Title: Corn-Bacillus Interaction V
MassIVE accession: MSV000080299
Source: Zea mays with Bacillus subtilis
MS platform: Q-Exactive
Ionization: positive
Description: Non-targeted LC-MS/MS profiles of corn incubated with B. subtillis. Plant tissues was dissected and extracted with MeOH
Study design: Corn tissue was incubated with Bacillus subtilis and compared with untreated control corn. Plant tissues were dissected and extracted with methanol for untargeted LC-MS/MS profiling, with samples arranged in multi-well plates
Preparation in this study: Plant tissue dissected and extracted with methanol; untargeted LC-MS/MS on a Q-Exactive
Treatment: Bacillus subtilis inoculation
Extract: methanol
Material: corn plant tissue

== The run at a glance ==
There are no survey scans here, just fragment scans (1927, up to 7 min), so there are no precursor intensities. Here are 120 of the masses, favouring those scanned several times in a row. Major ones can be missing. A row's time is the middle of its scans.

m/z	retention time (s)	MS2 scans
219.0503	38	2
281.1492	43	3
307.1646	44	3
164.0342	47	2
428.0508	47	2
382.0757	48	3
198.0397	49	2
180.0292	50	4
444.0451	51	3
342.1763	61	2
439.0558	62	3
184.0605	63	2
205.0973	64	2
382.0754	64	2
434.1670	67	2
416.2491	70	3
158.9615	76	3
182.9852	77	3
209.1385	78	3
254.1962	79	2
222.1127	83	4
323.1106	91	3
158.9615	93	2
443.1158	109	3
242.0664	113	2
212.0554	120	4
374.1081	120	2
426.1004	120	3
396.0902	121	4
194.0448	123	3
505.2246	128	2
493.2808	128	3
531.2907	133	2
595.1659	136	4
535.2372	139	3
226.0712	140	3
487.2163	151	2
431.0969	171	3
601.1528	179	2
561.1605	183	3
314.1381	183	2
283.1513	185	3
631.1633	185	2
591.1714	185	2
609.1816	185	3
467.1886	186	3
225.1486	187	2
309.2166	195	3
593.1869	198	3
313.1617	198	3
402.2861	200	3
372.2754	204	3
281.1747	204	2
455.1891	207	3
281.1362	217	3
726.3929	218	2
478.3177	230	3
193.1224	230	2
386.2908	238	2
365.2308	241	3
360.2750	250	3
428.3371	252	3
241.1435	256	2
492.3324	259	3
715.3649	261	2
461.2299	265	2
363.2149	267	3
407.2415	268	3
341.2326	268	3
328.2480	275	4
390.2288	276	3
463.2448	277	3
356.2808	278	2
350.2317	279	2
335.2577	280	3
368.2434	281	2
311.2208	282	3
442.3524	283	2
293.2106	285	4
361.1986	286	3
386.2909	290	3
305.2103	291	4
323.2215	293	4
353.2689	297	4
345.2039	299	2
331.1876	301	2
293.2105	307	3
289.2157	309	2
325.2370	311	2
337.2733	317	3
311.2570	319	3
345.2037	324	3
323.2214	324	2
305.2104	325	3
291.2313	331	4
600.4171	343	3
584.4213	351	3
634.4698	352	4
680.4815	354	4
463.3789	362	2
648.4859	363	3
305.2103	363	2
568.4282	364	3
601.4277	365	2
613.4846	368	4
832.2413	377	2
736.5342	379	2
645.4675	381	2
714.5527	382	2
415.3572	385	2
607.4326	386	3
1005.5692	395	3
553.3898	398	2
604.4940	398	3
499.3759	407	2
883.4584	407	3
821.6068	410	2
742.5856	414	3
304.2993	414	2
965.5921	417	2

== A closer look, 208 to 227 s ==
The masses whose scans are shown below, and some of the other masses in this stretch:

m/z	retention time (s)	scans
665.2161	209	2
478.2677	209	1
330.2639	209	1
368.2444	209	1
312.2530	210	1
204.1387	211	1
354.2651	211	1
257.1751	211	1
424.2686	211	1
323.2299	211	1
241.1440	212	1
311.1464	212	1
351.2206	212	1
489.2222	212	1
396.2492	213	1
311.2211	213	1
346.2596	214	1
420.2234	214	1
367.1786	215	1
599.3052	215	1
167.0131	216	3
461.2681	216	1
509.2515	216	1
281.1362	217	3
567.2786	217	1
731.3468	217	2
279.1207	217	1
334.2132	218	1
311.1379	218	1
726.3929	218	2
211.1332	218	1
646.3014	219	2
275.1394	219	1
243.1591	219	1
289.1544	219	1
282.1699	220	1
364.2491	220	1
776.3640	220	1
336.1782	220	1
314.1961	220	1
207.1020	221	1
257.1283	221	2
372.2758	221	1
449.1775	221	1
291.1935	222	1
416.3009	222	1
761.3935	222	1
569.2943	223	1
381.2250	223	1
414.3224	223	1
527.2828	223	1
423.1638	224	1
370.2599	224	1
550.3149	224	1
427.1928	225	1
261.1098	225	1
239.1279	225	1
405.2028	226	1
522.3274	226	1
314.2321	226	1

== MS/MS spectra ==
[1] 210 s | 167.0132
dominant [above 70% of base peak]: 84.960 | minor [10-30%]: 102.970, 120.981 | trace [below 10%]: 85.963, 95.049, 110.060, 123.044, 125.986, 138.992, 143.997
Reads as inorganic or metal-containing ion.

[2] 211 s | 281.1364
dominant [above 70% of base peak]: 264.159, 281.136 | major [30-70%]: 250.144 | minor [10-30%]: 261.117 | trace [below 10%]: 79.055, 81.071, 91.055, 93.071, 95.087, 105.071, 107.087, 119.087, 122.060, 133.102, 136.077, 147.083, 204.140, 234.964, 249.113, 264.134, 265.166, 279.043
Composition C13H22NaO5+; not identified further. This scan alone may not settle the call. Much of the strong signal is not assigned to this ion.

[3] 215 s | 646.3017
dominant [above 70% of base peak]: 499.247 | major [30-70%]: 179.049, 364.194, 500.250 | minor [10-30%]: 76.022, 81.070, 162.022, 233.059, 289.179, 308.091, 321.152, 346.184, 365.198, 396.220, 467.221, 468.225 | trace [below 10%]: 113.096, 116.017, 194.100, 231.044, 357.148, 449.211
Fragments with one fitting formula: 81.070 C6H9+. Candidate ion formulas, none certain: C32H49NNaO9S+, score 0.14.

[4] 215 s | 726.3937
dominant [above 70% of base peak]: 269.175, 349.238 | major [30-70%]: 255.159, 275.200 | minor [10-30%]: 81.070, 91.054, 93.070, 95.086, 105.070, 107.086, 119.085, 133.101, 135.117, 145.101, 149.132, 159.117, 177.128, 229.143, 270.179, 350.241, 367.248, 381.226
Fragment formulas: 349.238 C21H33O4+, 269.175 C15H25O4+, 255.159 C14H23O4+. Best ion formula, uncertain: C33H60NO16+.

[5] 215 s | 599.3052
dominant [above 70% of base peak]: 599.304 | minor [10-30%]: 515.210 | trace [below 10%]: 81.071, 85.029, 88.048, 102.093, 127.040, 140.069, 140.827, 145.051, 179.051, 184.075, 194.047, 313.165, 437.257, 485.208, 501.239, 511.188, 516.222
Fragments with one fitting formula: 127.040 C6H7O3+, 85.029 C4H5O2+, 81.071 C6H9+.

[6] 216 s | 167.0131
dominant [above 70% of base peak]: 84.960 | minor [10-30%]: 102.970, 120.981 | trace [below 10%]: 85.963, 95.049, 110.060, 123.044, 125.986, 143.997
Reads as inorganic or metal-containing ion.

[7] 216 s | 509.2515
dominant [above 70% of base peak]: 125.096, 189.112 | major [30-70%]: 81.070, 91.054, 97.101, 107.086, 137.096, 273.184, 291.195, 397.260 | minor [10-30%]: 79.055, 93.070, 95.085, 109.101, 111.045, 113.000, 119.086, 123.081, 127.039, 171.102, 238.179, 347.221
Fragments with one fitting formula: 137.096 C9H13O+, 107.086 C8H11+, 97.101 C7H13+, 91.054 C7H7+, 81.070 C6H9+. Commonly read as 91.054 (benzyl or tropylium), though other structures fit. Candidate ion formulas, none certain: C28H38NaO7+, score 0.13.

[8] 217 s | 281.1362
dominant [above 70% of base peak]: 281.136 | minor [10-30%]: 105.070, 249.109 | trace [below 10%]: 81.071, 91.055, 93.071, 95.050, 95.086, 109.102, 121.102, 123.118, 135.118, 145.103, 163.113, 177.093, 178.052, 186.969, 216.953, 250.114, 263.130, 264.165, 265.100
Losses from the precursor: CH4O to 249.109. Best ion formula, uncertain: C13H22NaO5+. This scan alone may not settle the call.

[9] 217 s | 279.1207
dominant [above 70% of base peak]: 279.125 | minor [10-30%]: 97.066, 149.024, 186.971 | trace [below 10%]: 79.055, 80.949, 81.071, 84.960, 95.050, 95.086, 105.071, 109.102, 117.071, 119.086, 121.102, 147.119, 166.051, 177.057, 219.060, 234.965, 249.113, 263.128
Fragments with one fitting formula: 119.086 C9H11+, 105.071 C8H9+, 95.086 C7H11+, 81.071 C6H9+, 79.055 C6H7+.

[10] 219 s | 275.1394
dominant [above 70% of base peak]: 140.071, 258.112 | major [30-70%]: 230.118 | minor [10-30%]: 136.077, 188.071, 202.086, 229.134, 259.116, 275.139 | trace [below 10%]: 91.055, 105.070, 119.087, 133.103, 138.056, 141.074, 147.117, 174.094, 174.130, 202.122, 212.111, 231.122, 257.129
Fragments: 258.112 C15H16NO3+, 230.118 C14H16NO2+, 229.134 C14H17N2O+, 140.071 C7H10NO2+. Composition C15H19N2O3+; not identified further.

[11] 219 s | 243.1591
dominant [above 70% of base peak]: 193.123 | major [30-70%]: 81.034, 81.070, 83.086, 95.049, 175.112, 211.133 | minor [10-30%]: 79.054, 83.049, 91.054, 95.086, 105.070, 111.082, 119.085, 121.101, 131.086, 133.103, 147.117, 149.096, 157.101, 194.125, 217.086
Fragments: 211.133 C12H19O3+, 193.123 C12H17O2+, 83.086 C6H11+, 81.034 C5H5O+. C13H23O4+; most likely C13H22O4 as [M+H]+. No structure assigned.

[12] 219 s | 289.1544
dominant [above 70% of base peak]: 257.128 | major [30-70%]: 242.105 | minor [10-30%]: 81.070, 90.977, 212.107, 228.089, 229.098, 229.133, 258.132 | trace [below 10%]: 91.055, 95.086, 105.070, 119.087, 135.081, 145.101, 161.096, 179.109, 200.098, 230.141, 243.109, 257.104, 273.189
Losses from the precursor: CH4O to 257.128, C2H4O2 to 229.133. Assigned ions: 257.128 C15H17N2O2+, 229.133 C14H17N2O+, 229.098 C13H13N2O2+, 212.107 C14H14NO+, 161.096 C11H13O+, 81.070 C6H9+. C16H21N2O3+; most likely C16H20N2O3 as [M+H]+. No structure assigned.

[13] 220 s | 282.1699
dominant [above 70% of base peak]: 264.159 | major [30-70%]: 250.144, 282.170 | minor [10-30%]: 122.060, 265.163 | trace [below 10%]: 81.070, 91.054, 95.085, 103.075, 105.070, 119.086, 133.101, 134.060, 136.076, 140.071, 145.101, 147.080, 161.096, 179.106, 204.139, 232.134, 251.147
Peaks explained: 264.159 C15H22NO3+, 250.144 C14H20NO3+. Composition C15H24NO4+; not identified further.

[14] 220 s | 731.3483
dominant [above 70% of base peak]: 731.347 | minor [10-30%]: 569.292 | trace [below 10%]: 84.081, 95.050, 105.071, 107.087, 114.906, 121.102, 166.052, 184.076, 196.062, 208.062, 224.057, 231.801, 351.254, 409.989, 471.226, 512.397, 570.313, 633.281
Fragments with one fitting formula: 105.071 C8H9+, 84.081 C5H10N+.

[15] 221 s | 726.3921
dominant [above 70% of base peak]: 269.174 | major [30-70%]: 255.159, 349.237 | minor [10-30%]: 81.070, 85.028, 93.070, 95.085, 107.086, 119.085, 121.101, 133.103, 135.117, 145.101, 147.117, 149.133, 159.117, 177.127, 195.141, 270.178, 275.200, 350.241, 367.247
Best ion formula, uncertain: C33H60NO16+.

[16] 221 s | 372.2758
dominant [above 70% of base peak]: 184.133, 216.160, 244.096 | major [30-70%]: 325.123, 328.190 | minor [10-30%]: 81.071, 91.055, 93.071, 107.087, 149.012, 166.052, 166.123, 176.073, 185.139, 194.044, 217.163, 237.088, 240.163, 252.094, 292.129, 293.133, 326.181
Best ion formula, uncertain: C20H38NO5+. Much of the strong signal is not assigned to this ion.

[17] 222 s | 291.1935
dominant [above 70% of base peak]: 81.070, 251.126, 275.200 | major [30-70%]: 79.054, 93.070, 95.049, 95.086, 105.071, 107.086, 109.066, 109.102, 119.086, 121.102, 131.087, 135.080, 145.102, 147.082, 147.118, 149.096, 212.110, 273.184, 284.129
Losses from the precursor: H2O to 273.184. Fragments with one fitting formula: 107.086 C8H11+, 95.086 C7H11+, 93.070 C7H9+, 81.070 C6H9+, 79.054 C6H7+.

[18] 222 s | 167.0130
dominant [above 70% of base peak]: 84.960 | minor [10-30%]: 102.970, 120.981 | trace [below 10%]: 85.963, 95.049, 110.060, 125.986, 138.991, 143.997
Reads as inorganic or metal-containing ion.

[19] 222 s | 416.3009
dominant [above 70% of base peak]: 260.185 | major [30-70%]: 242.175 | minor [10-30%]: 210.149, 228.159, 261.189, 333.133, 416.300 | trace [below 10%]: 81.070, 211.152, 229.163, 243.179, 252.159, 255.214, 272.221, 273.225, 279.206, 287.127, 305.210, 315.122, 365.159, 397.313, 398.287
Candidate ion formulas, none certain: C22H42NO6+, score 0.89. Top candidate: [M+H]+ of C22H41NO6. Under C22H42NO6+: assigned ions: 260.185 C13H26NO4+, 242.175 C13H24NO3+, 228.159 C12H22NO3+, 210.149 C12H20NO2+.

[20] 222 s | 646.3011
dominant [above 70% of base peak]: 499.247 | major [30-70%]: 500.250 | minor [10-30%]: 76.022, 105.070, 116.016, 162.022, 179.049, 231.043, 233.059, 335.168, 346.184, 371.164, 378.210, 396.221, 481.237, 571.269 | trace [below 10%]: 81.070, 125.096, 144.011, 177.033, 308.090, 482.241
Losses from the precursor: C2H5NO2 to 571.269. Fragments with one fitting formula: 105.070 C8H9+, 81.070 C6H9+.

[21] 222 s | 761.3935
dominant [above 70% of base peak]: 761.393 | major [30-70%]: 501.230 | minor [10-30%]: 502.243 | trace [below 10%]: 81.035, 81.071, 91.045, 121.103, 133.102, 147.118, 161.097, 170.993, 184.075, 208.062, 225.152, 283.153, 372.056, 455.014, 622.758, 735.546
Fragments with one fitting formula: 81.071 C6H9+.

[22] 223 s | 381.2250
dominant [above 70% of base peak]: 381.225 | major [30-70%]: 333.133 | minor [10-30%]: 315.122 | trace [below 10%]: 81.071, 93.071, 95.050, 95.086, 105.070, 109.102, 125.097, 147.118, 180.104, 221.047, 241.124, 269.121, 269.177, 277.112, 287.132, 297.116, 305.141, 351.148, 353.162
Fragments with one fitting formula: 125.097 C8H13O+, 105.070 C8H9+, 95.086 C7H11+, 95.050 C6H7O+, 81.071 C6H9+.

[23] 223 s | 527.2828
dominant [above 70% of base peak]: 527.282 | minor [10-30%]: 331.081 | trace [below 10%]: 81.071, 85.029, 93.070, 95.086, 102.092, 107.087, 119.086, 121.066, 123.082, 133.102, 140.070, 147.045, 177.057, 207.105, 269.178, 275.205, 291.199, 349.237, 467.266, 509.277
Best ion formula, uncertain: C25H44NaO10+. This ion alone may not settle the call.

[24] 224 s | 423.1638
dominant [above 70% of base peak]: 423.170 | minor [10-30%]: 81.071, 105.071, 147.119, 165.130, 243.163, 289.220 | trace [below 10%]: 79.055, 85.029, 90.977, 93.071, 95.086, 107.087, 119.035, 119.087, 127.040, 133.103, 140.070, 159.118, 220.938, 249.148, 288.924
Fragments with one fitting formula: 95.086 C7H11+, 93.071 C7H9+, 85.029 C4H5O2+, 81.071 C6H9+, 79.055 C6H7+.

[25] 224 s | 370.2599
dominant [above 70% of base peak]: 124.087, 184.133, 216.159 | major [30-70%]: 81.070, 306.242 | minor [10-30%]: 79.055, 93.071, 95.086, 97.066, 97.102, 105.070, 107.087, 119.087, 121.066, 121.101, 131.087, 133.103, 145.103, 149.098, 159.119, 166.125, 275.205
Best ion formula, uncertain: C20H36NO5+. This scan alone may not settle the call.

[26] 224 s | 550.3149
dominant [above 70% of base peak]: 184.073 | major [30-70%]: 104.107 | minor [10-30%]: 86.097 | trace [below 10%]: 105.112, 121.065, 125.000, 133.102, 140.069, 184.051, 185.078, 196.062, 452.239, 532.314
Assigned product ions: 452.239 C20H39NO8P+, 184.073 C5H15NO4P+, 125.000 C2H6O4P+, 104.107 C5H14NO+, 86.097 C5H12N+. Composition C26H49NO9P+; not identified further. Class: Glycerophospholipids.

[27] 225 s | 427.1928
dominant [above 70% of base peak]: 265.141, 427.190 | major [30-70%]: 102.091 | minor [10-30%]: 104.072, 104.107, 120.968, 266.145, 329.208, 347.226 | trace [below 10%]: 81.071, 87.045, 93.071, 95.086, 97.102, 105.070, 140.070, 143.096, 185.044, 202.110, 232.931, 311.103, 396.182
Losses from the precursor: HPO3 to 347.226, C6H10O5 to 265.141. Fragments with one fitting formula: 104.107 C5H14NO+, 97.102 C7H13+, 95.086 C7H11+, 81.071 C6H9+. Commonly read as 104.107 (choline), though other structures fit.

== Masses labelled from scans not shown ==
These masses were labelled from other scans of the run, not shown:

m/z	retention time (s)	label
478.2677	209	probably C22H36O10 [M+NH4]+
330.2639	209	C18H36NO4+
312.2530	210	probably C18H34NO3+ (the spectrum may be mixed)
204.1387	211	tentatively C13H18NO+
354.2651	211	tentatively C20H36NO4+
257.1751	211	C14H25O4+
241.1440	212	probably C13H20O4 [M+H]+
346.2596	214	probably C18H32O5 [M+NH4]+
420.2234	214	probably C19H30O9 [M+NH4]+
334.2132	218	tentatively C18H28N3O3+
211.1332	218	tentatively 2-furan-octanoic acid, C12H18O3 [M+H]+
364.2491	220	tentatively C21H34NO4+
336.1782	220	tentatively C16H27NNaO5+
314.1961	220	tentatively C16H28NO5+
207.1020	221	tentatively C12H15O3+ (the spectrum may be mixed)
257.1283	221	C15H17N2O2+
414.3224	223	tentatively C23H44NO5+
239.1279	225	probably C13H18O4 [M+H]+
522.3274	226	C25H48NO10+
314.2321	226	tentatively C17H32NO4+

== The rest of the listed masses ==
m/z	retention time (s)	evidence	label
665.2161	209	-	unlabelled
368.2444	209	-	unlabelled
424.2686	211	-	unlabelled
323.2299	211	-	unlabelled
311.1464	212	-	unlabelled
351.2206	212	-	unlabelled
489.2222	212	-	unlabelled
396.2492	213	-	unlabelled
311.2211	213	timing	probably [M+H-H2O]+ of the molecule that gives 346.2596 (C18H32O5)
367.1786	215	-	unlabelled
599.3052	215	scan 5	unlabelled
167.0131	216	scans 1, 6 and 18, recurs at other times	probably an inorganic or metal-containing ion (perhaps background, or a peak's tail)
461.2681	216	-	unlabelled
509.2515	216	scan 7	unlabelled
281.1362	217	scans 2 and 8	probably C13H22NaO5+ (the spectrum may be mixed)
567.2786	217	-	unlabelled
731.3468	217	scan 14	unlabelled
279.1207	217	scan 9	unlabelled
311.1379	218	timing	probably [M+Na]+ of the molecule that gives 289.1544 (C16H20N2O3)
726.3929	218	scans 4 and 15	tentatively C33H60NO16+
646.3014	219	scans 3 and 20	unlabelled
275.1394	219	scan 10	C15H19N2O3+
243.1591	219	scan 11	probably C13H22O4 [M+H]+
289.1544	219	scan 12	probably C16H20N2O3 [M+H]+
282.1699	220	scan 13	C15H24NO4+
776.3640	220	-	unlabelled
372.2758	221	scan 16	tentatively C20H38NO5+ (the spectrum may be mixed)
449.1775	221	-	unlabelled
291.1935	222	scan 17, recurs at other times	unlabelled (perhaps background, or a peak's tail)
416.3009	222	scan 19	unlabelled
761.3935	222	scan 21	unlabelled
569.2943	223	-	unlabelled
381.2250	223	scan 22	unlabelled
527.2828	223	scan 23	tentatively C25H44NaO10+
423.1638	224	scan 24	unlabelled
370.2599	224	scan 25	tentatively C20H36NO5+
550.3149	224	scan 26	C26H49NO9P+
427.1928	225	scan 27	unlabelled
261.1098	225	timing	probably [M+Na]+ of the molecule that gives 239.1279 (C13H18O4)
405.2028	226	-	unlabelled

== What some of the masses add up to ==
- At 214 s, 2 masses probably come from one molecule, C18H32O5: 346.2596 [M+NH4]+ and 311.2211 [M+H-H2O]+.
- At 219 s, 2 masses probably come from one molecule, C16H20N2O3: 289.1544 [M+H]+ and 311.1379 [M+Na]+.
- At 225 s, 2 masses probably come from one molecule, C13H18O4: 239.1279 [M+H]+ and 261.1098 [M+Na]+.